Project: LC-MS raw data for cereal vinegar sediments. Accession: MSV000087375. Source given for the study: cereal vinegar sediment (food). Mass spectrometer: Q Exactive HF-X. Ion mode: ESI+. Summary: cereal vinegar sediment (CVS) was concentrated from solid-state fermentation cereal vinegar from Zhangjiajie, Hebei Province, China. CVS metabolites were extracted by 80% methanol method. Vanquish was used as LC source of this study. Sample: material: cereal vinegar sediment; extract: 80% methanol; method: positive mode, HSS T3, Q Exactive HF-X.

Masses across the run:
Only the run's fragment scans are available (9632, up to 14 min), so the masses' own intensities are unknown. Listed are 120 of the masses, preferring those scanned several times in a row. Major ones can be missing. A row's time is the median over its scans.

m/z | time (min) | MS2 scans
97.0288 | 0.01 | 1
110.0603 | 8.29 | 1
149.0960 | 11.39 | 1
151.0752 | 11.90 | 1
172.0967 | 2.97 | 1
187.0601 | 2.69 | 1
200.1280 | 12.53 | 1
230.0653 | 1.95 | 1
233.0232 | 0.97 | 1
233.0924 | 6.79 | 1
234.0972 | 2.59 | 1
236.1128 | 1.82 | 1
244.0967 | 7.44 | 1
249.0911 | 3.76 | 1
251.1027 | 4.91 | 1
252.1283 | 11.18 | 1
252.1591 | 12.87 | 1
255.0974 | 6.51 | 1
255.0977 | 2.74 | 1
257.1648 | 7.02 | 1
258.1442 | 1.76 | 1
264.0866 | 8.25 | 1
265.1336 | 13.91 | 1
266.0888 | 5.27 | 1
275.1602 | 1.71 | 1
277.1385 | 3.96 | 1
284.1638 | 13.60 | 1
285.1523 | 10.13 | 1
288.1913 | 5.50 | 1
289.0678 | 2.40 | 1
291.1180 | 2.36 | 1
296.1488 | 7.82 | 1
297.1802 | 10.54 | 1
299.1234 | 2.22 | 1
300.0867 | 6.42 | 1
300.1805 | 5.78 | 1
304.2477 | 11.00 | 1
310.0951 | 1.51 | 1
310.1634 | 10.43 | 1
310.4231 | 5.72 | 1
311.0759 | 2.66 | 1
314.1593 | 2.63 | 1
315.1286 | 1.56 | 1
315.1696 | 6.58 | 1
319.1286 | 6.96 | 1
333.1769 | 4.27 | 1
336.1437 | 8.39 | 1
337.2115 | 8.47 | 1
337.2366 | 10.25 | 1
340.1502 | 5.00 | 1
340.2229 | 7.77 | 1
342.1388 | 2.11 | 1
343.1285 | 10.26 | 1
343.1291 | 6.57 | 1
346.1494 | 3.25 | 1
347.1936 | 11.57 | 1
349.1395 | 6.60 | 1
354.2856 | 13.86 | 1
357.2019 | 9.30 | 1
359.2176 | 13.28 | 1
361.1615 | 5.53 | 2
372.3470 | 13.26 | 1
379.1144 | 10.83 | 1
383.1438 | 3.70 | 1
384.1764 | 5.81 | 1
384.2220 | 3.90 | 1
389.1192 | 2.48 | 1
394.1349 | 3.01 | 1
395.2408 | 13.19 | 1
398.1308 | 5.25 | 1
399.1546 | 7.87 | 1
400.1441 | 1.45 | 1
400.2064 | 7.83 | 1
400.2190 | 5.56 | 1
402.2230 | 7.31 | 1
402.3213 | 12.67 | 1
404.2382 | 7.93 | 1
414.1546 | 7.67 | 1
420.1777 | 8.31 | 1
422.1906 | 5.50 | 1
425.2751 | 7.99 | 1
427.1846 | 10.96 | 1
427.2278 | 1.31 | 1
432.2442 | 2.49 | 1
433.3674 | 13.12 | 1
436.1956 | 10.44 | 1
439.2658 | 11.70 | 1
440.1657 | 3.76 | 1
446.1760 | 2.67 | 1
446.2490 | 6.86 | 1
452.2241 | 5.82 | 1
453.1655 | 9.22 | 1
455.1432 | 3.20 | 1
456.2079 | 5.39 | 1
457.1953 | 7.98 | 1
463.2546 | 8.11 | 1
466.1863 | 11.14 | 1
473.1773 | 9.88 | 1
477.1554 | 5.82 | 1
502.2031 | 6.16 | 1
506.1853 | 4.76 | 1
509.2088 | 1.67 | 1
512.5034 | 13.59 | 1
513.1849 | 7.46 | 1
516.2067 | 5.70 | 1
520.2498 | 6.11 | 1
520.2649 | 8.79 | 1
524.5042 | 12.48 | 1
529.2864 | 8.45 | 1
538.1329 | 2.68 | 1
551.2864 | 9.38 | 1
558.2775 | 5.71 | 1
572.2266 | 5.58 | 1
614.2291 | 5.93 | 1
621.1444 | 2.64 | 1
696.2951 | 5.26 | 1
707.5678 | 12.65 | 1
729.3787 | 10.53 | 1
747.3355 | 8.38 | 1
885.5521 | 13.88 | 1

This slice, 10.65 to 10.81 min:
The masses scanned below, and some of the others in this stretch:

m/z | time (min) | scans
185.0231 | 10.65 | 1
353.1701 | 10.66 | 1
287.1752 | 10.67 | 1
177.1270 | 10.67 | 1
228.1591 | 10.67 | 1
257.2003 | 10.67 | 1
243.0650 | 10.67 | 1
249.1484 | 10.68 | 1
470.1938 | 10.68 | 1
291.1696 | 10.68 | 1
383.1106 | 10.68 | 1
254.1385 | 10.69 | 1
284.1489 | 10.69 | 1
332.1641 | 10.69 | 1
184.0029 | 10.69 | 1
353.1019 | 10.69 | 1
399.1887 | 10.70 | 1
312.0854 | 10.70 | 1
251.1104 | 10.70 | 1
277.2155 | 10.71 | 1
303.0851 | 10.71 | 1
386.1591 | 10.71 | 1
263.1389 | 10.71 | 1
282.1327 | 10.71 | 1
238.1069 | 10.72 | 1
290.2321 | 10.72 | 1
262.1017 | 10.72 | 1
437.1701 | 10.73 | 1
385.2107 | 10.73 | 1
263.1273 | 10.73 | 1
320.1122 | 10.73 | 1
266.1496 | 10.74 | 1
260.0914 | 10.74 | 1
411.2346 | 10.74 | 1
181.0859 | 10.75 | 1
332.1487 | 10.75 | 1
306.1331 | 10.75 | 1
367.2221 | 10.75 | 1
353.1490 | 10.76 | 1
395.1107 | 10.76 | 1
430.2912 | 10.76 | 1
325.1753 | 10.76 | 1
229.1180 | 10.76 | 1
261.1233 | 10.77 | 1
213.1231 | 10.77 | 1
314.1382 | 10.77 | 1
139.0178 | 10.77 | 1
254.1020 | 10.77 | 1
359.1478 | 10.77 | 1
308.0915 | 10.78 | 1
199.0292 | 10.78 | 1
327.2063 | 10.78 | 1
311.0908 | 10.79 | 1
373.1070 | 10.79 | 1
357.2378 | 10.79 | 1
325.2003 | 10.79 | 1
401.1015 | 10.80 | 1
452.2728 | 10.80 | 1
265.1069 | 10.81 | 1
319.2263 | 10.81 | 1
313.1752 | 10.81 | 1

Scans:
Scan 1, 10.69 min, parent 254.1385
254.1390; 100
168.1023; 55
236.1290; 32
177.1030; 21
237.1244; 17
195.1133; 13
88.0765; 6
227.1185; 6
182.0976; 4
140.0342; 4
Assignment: The ion is C13H20NO4+. Confidence 0.91.
Peak formulas, by exact mass:
  m/z 254.1390 C13H20NO4+ (precursor)
  m/z 236.1290 C13H18NO3+ (H2O lost)
  m/z 182.0976 C13H12N+
  m/z 168.1023 C9H14NO2+ (C4H6O2 lost)
  m/z 140.0342 C6H6NO3+
  m/z 88.0765 C4H10NO+

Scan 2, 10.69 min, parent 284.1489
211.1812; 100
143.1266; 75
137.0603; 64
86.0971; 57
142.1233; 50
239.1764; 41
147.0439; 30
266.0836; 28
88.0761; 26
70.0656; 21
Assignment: Tentative composition C14H22NO5+. Another ion of the same compound would help confirm this. Confidence 0.79.
Peak formulas, by exact mass:
  m/z 147.0439 C9H7O2+
  m/z 142.1233 C8H16NO+
  m/z 137.0603 C8H9O2+
  m/z 88.0761 C4H10NO+
  m/z 86.0971 C5H12N+
  m/z 70.0656 C4H8N+

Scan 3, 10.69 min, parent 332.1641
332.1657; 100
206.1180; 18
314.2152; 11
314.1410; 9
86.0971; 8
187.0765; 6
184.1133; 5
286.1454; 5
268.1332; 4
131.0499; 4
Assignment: Low-mass fragments fit 86.0971 C5H12N+. Often a marker: 86.0971 (leucine or isoleucine immonium); isomers are possible. No formula scored well. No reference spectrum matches.

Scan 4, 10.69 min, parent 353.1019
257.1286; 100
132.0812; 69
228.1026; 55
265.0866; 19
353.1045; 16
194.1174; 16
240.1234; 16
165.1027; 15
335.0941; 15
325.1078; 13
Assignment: Reads as metal adduct ion. Confidence 0.52.

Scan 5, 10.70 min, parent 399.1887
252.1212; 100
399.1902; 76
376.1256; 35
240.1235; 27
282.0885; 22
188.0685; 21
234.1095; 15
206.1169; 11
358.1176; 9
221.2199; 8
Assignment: No formula scored well. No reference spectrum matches.

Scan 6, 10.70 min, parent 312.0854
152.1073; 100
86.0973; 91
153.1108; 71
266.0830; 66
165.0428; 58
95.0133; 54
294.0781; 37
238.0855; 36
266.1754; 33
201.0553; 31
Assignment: Precursor loses C2H2O3 to 238.0855. Low-mass fragments fit 152.1073 C9H14NO+, 95.0133 C5H3O2+, 86.0973 C5H12N+. Often a marker: 86.0973 (leucine or isoleucine immonium); isomers are possible. No formula scored well. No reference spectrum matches.

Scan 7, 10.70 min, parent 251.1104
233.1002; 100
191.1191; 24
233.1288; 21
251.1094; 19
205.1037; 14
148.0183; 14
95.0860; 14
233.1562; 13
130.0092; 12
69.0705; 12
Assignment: Precursor loses H2O to 233.1002. Low-mass fragments fit 95.0860 C7H11+, 69.0705 C5H9+. Candidate ion formulas, none certain: C14H19O2S+, score 0.35. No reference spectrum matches.

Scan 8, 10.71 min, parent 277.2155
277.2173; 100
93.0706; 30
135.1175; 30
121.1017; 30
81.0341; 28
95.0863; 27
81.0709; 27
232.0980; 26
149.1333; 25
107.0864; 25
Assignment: The ion is C18H29O2+. Confidence 1.00.
Peak formulas, by exact mass:
  m/z 277.2173 C18H29O2+ (precursor)
  m/z 149.1333 C11H17+
  m/z 135.1175 C10H15+
  m/z 121.1017 C9H13+
  m/z 107.0864 C8H11+
  m/z 95.0863 C7H11+
  m/z 93.0706 C7H9+
  m/z 81.0709 C6H9+
  m/z 81.0341 C5H5O+

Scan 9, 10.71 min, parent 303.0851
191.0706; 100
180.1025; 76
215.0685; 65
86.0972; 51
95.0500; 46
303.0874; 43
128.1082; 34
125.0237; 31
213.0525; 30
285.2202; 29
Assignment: Low-mass fragments fit 125.0237 C6H5O3+, 95.0500 C6H7O+, 86.0972 C5H12N+. Often a marker: 86.0972 (leucine or isoleucine immonium); isomers are possible. No formula scored well. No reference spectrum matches.

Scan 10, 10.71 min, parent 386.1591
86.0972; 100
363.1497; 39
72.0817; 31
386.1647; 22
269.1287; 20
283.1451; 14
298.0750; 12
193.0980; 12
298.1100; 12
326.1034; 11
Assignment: Low-mass fragments fit 86.0972 C5H12N+. Often a marker: 86.0972 (leucine or isoleucine immonium); isomers are possible. No formula scored well. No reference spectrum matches.

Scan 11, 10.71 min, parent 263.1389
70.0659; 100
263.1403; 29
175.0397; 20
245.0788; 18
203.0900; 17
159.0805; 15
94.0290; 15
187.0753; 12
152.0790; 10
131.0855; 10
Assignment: C14H19N2O3+; most likely C14H18N2O3 as [M+H]+. No structure assigned. Confidence 0.81.
Peak formulas, by exact mass:
  m/z 263.1403 C14H19N2O3+ (precursor)
  m/z 187.0753 C12H11O2+ (C2H8N2O lost)
  m/z 175.0397 C10H7O3+ (C4H12N2 lost)
  m/z 159.0805 C11H11O+
  m/z 131.0855 C10H11+
  m/z 94.0290 C5H4NO+
  m/z 70.0659 C4H8N+
Chance of each structure for C14H18N2O3 [M+H]+:
  Prolylyphenylalanine, O=C(O)C(Cc1ccccc1)NC(=O)C1CCCN1: 0.18
  other: 0.82

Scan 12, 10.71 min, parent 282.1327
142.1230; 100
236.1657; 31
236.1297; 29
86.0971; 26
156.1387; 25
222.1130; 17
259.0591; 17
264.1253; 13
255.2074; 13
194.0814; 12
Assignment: Tentative composition C14H20NO5+. Confidence 0.72.
Peak formulas, by exact mass:
  m/z 236.1297 C13H18NO3+ (CH2O2 lost)
  m/z 222.1130 C12H16NO3+ (C2H4O2 lost)
  m/z 194.0814 C10H12NO3+ (C4H8O2 lost)
  m/z 142.1230 C8H16NO+
  m/z 86.0971 C5H12N+

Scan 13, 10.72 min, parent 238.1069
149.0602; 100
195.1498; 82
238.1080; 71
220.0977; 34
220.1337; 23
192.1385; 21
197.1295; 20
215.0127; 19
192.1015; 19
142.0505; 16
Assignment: Tentative composition C12H16NO4+.

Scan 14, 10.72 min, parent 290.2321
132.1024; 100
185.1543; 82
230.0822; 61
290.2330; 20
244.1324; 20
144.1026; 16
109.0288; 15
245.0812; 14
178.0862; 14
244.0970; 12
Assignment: C15H32NO4+; most likely C15H31NO4 as [M+H]+. No structure assigned. Confidence 0.80.
Peak formulas, by exact mass:
  m/z 290.2330 C15H32NO4+ (precursor)
  m/z 185.1543 C11H21O2+
  m/z 144.1026 C7H14NO2+
  m/z 132.1024 C6H14NO2+
  m/z 109.0288 C6H5O2+
Chance of each structure for C15H31NO4 [M+H]+:
  2-[bis(2-hydroxyethyl)amino]ethyl 3,5,5-trimethylhexanoate, CC(CC(=O)OCCN(CCO)CCO)CC(C)(C)C: 0.13
  other: 0.87

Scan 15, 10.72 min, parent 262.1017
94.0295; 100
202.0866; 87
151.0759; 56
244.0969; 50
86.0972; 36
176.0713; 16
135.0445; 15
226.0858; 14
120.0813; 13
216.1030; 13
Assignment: Low-mass fragments fit 120.0813 C8H10N+, 94.0295 C5H4NO+. No formula scored well. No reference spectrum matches.

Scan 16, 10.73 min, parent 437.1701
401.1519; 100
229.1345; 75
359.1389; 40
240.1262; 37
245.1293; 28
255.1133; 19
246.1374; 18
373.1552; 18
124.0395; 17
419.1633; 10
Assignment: Tentative composition C24H25N2O6+. A better scan would help confirm this. Confidence 0.69.
Peak formulas, by exact mass:
  m/z 419.1633 C24H23N2O5+ (H2O lost)
  m/z 401.1519 C24H21N2O4+ (2 H2O lost)
  m/z 373.1552 C23H21N2O3+ (CH2O2 + H2O lost)
  m/z 359.1389 C19H21NO6+•
  m/z 255.1133 C15H15N2O2+
  m/z 246.1374 C14H18N2O2+•
  m/z 245.1293 C14H17N2O2+
  m/z 240.1262 C15H16N2O+•
  m/z 229.1345 C14H17N2O+
  m/z 124.0395 C6H6NO2+

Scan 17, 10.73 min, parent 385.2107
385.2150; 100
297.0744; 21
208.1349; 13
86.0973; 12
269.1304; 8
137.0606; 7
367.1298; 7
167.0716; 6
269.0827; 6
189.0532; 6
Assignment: Low-mass fragments fit 167.0716 C9H11O3+, 137.0606 C8H9O2+, 86.0973 C5H12N+. Often a marker: 86.0973 (leucine or isoleucine immonium); isomers are possible. No formula scored well. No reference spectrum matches.

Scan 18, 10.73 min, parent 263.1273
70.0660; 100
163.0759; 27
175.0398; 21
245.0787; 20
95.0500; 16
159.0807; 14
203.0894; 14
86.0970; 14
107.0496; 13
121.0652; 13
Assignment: Low-mass fragments fit 159.0807 C11H11O+, 121.0652 C8H9O+, 107.0496 C7H7O+, 95.0500 C6H7O+, 86.0970 C5H12N+, 70.0660 C4H8N+. Often a marker: 70.0660 (proline immonium); isomers are possible. No formula scored well. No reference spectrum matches.

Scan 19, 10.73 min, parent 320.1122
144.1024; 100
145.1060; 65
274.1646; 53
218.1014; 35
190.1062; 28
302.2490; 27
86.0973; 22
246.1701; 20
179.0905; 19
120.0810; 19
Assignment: Low-mass fragments fit 144.1024 C7H14NO2+, 120.0810 C8H10N+, 86.0973 C5H12N+. Often a marker: 120.0810 (phenylalanine immonium), 86.0973 (leucine or isoleucine immonium); isomers are possible. No formula scored well. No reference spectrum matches.

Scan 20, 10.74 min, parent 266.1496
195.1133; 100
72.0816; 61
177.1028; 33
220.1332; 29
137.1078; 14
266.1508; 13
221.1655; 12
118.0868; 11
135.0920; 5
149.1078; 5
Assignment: Precursor loses C5H7NO3 to 137.1078. Candidate ion formulas, none certain: C13H20N3O3+, score 0.60. Under C13H20N3O3+: fragments: 195.1133 C10H15N2O2+, 177.1028 C10H13N2O+, 149.1078 C9H13N2+, 137.1078 C8H13N2+, 135.0920 C8H11N2+, 118.0868 C5H12NO2+, 72.0816 C4H10N+. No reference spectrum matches.

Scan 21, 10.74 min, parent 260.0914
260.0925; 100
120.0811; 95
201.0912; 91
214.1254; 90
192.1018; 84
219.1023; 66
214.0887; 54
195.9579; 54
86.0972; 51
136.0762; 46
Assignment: Tentative composition C14H14NO4+. Possibly formed in the source.

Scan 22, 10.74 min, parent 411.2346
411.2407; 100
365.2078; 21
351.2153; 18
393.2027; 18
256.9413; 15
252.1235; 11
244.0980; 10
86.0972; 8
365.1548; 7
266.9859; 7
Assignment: Precursor loses C2H4O2 to 351.2153. Low-mass fragments fit 86.0972 C5H12N+. Often a marker: 86.0972 (leucine or isoleucine immonium); isomers are possible. No formula scored well. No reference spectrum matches.

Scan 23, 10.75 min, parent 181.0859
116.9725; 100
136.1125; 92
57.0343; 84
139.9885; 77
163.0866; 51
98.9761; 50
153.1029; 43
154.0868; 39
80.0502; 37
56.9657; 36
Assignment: No formula scored well. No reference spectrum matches.

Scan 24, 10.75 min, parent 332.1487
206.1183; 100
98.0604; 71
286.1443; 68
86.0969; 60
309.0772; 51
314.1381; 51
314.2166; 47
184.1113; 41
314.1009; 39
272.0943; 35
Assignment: C18H22NO5+; most likely C18H21NO5 as [M+H]+. No structure assigned.

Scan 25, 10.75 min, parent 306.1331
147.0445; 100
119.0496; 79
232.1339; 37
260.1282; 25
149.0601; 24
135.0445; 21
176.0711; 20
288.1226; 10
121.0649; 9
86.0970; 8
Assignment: The ion is C16H20NO5+. Confidence 1.00.
Peak formulas, by exact mass:
  m/z 232.1339 C14H18NO2+ (C2H2O3 lost)
  m/z 176.0711 C10H10NO2+
  m/z 149.0601 C9H9O2+
  m/z 147.0445 C9H7O2+
  m/z 135.0445 C8H7O2+
  m/z 121.0649 C8H9O+
  m/z 119.0496 C8H7O+
  m/z 86.0970 C5H12N+

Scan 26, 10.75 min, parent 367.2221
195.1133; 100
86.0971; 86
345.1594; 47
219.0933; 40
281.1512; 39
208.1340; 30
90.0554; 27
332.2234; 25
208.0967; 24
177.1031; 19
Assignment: Low-mass fragments fit 90.0554 C3H8NO2+, 86.0971 C5H12N+. Often a marker: 86.0971 (leucine or isoleucine immonium); isomers are possible. No formula scored well. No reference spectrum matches.

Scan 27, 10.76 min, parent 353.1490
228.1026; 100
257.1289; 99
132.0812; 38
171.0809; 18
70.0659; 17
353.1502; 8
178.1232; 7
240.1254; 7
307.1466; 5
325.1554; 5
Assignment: C20H21N2O4+; most likely C20H20N2O4 as [M+H]+. No structure assigned. Confidence 0.95.
Peak formulas, by exact mass:
  m/z 353.1502 C20H21N2O4+ (precursor)
  m/z 325.1554 C19H21N2O3+ (CO lost)
  m/z 257.1289 C15H17N2O2+ (C5H4O2 lost)
  m/z 228.1026 C14H14NO2+
  m/z 178.1232 C11H16NO+
  m/z 171.0809 C12H11O+
  m/z 132.0812 C9H10N+
  m/z 70.0659 C4H8N+

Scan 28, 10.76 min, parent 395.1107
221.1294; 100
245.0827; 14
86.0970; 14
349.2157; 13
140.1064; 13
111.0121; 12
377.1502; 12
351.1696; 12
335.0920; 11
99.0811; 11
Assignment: Precursor loses C2H4O2 to 335.0920. Low-mass fragments fit 99.0811 C6H11O+, 86.0970 C5H12N+. No formula scored well. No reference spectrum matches.

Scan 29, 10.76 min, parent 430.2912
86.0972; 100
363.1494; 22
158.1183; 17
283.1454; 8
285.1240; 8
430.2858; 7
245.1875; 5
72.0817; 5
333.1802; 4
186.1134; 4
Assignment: C21H40N3O6+; most likely C21H39N3O6 as [M+H]+. No structure assigned. Another ion of the same compound would help confirm this. Confidence 0.90.
Peak formulas, by exact mass:
  m/z 245.1875 C12H25N2O3+
  m/z 158.1183 C8H16NO2+
  m/z 86.0972 C5H12N+
  m/z 72.0817 C4H10N+

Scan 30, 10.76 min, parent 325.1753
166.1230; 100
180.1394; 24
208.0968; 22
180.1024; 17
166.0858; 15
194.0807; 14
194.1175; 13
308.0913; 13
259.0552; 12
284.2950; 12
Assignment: Tentative composition C16H25N2O5+. Another ion of the same compound would help confirm this. Confidence 0.67.
Peak formulas, by exact mass:
  m/z 208.0968 C11H14NO3+
  m/z 194.1175 C11H16NO2+
  m/z 180.1394 C11H18NO+
  m/z 180.1024 C10H14NO2+
  m/z 166.1230 C10H16NO+

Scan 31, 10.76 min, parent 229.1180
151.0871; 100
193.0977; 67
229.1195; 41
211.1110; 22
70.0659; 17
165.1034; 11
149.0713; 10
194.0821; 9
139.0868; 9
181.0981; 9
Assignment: C10H17N2O4+; most likely C10H16N2O4 as [M+H]+. No structure assigned. Confidence 0.97.
Peak formulas, by exact mass:
  m/z 229.1195 C10H17N2O4+ (precursor)
  m/z 194.0821 C10H12NO3+ (H2O + NH3 lost)
  m/z 193.0977 C10H13N2O2+ (2 H2O lost)
  m/z 181.0981 C9H13N2O2+ (CH4O2 lost)
  m/z 165.1034 C9H13N2O+ (CH2O2 + H2O lost)
  m/z 151.0871 C8H11N2O+ (C2H6O3 lost)
  m/z 149.0713 C8H9N2O+
  m/z 139.0868 C7H11N2O+ (C3H6O3 lost)
  m/z 70.0659 C4H8N+

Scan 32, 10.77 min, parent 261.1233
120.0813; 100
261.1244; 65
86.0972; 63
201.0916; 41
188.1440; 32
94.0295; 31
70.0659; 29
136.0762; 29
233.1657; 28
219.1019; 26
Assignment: [M+H]+ of C14H16N2O3; probably cyclo(tyrosyl-prolyl), O=C1NC(Cc2ccc(O)cc2)C(=O)N2CCCC12 or a near isomer. Confidence 0.71.
Peak formulas, by exact mass:
  m/z 261.1244 C14H17N2O3+ (precursor)
  m/z 219.1019 C13H15O3+ (CH2N2 lost)
  m/z 201.0916 C13H13O2+ (CH4N2O lost)
  m/z 136.0762 C8H10NO+
  m/z 120.0813 C8H10N+
  m/z 94.0295 C5H4NO+
  m/z 86.0972 C5H12N+
  m/z 70.0659 C4H8N+
Chance of each structure for C14H16N2O3 [M+H]+:
  cyclo(tyrosyl-prolyl), O=C1NC(Cc2ccc(O)cc2)C(=O)N2CCCC12: 0.10
  other: 0.90

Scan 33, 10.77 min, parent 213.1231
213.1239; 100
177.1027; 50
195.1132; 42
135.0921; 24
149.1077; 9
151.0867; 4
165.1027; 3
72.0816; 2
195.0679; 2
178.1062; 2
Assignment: C10H17N2O3+; most likely C10H16N2O3 as [M+H]+. No structure assigned. Confidence 0.99.
Peak formulas, by exact mass:
  m/z 213.1239 C10H17N2O3+ (precursor)
  m/z 195.1132 C10H15N2O2+ (H2O lost)
  m/z 177.1027 C10H13N2O+ (2 H2O lost)
  m/z 165.1027 C9H13N2O+ (CH4O2 lost)
  m/z 151.0867 C8H11N2O+ (C2H6O2 lost)
  m/z 149.1077 C9H13N2+ (CH2O2 + H2O lost)
  m/z 135.0921 C8H11N2+ (C2H6O3 lost)
  m/z 72.0816 C4H10N+
Chance of each structure for C10H16N2O3 [M+H]+:
  Cc1cnc(C)c(CC(O)C(O)CO)n1 (in silico): 0.08
  4-(5,6-dimethylpyrazin-2-yl)butane-1,2,3-triol, Cc1ncc(CC(O)C(O)CO)nc1C: 0.07
  Cc1cnc(CC(O)C(O)CO)c(C)n1 (in silico): 0.04
  other: 0.81

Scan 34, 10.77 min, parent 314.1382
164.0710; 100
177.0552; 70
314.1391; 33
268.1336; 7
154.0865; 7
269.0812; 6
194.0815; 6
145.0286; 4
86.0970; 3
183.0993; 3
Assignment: The ion is C18H20NO4+. Confidence 1.00.
Peak formulas, by exact mass:
  m/z 314.1391 C18H20NO4+ (precursor)
  m/z 269.0812 C16H13O4+ (C2H7N lost)
  m/z 268.1336 C17H18NO2+ (CH2O2 lost)
  m/z 194.0815 C10H12NO3+
  m/z 177.0552 C10H9O3+
  m/z 164.0710 C9H10NO2+
  m/z 154.0865 C8H12NO2+

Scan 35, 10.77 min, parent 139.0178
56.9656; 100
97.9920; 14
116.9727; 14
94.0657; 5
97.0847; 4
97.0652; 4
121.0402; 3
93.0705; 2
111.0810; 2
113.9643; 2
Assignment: Reads as calcium adduct ion (CaC4H7N2O+). Confidence 0.92.

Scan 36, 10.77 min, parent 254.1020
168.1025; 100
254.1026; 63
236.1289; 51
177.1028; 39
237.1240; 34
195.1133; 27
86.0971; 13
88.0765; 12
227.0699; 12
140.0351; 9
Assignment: The ion is C12H16NO5+. Another ion of the same compound would help confirm this.

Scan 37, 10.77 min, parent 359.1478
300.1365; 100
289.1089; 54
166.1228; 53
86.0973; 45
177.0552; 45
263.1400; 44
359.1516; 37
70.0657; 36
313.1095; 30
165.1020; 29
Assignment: Low-mass fragments fit 86.0973 C5H12N+, 70.0657 C4H8N+. Often a marker: 86.0973 (leucine or isoleucine immonium), 70.0657 (proline immonium); isomers are possible. No formula scored well. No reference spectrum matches.

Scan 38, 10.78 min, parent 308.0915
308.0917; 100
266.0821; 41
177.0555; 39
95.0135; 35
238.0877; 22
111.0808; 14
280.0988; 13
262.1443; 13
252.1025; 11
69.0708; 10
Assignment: Tentative composition C18H14NO4+. Confidence 0.72.
Peak formulas, by exact mass:
  m/z 308.0917 C18H14NO4+ (precursor)
  m/z 280.0988 C17H14NO3+ (CO lost)
  m/z 266.0821 C16H12NO3+ (C2H2O lost)
  m/z 252.1025 C16H14NO2+ (C2O2 lost)
  m/z 238.0877 C15H12NO2+ (C3H2O2 lost)
  m/z 177.0555 C10H9O3+
  m/z 95.0135 C5H3O2+

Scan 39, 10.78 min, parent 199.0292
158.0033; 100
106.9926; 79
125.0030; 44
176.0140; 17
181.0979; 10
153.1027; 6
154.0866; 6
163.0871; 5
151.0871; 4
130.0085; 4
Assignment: No formula scored well. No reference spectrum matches.

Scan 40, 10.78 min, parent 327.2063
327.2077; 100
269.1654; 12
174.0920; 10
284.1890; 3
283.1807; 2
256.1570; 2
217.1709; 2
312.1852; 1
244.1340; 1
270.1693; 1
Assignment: C20H27N2O2+; most likely C20H26N2O2 as [M+H]+. No structure assigned. Confidence 0.74.
Peak formulas, by exact mass:
  m/z 327.2077 C20H27N2O2+ (precursor)
  m/z 284.1890 C18H24N2O+•
  m/z 269.1654 C17H21N2O+ (C3H6O lost)
  m/z 244.1340 C15H18NO2+ (C5H9N lost)
  m/z 217.1709 C14H21N2+
  m/z 174.0920 C11H12NO+

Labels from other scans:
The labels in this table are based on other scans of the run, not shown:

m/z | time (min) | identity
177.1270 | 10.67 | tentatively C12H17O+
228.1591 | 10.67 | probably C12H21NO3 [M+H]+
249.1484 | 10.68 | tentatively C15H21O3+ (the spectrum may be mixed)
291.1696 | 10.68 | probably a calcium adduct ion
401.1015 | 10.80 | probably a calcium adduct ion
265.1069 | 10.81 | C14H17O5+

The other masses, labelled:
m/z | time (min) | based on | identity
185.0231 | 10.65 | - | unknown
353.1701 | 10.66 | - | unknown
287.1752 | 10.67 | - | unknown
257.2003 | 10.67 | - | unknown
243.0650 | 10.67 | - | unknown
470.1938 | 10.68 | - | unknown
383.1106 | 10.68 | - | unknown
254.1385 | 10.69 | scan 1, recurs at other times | C13H20NO4+ (perhaps background, or a peak's tail)
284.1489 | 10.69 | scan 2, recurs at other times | tentatively C14H22NO5+ (perhaps background, or a peak's tail)
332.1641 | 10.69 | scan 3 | unknown
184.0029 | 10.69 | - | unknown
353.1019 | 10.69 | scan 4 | probably a metal adduct ion
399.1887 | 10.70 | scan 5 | unknown
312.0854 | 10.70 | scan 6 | unknown
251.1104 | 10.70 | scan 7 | unknown
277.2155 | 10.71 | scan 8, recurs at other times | C18H29O2+ (perhaps background, or a peak's tail)
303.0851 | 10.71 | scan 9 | unknown
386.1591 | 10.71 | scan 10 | unknown
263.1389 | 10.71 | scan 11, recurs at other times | probably C14H18N2O3 [M+H]+ (perhaps background, or a peak's tail)
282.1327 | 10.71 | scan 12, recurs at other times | tentatively C14H20NO5+ (perhaps background, or a peak's tail)
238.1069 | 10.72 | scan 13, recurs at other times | tentatively C12H16NO4+ (perhaps background, or a peak's tail)
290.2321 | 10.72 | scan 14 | probably C15H31NO4 [M+H]+
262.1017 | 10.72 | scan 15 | unknown
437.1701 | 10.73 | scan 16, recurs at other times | tentatively C24H25N2O6+ (perhaps background, or a peak's tail)
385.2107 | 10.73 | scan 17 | unknown
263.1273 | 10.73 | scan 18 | unknown
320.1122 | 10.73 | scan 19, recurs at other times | unknown (perhaps background, or a peak's tail)
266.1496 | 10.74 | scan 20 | unknown
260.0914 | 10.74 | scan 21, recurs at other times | tentatively C14H14NO4+ (perhaps background, or a peak's tail)
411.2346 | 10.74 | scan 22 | unknown
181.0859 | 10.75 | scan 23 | unknown
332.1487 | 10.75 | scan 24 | probably C18H21NO5 [M+H]+
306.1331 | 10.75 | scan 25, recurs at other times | C16H20NO5+ (perhaps background, or a peak's tail)
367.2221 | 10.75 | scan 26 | unknown
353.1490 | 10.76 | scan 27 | probably C20H20N2O4 [M+H]+
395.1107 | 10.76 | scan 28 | unknown
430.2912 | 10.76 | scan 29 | probably C21H39N3O6 [M+H]+
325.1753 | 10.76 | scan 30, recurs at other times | tentatively C16H25N2O5+ (perhaps background, or a peak's tail)
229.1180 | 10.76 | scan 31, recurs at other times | probably C10H16N2O4 [M+H]+ (perhaps background, or a peak's tail)
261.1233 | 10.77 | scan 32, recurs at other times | likely cyclo(tyrosyl-prolyl) or an isomer, C14H16N2O3 [M+H]+ (perhaps background, or a peak's tail)
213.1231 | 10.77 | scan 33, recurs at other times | probably C10H16N2O3 [M+H]+ (perhaps background, or a peak's tail)
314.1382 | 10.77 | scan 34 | C18H20NO4+
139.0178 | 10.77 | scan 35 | probably a calcium adduct ion
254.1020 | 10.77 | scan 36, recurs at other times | probably C12H16NO5+ (perhaps background, or a peak's tail)
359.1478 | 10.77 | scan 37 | unknown
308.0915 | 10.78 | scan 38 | tentatively C18H14NO4+
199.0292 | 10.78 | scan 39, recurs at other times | unknown (perhaps background, or a peak's tail)
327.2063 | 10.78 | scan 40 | probably C20H26N2O2 [M+H]+
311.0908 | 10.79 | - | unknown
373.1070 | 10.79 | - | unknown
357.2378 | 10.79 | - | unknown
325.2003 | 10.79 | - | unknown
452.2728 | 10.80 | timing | probably [M+Na]+ of the molecule that gives 430.2912 (C21H39N3O6)
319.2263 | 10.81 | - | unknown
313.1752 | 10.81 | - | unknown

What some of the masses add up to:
- At 10.76 min, 2 masses probably come from one molecule, C21H39N3O6: 430.2912 [M+H]+ and 452.2728 [M+Na]+.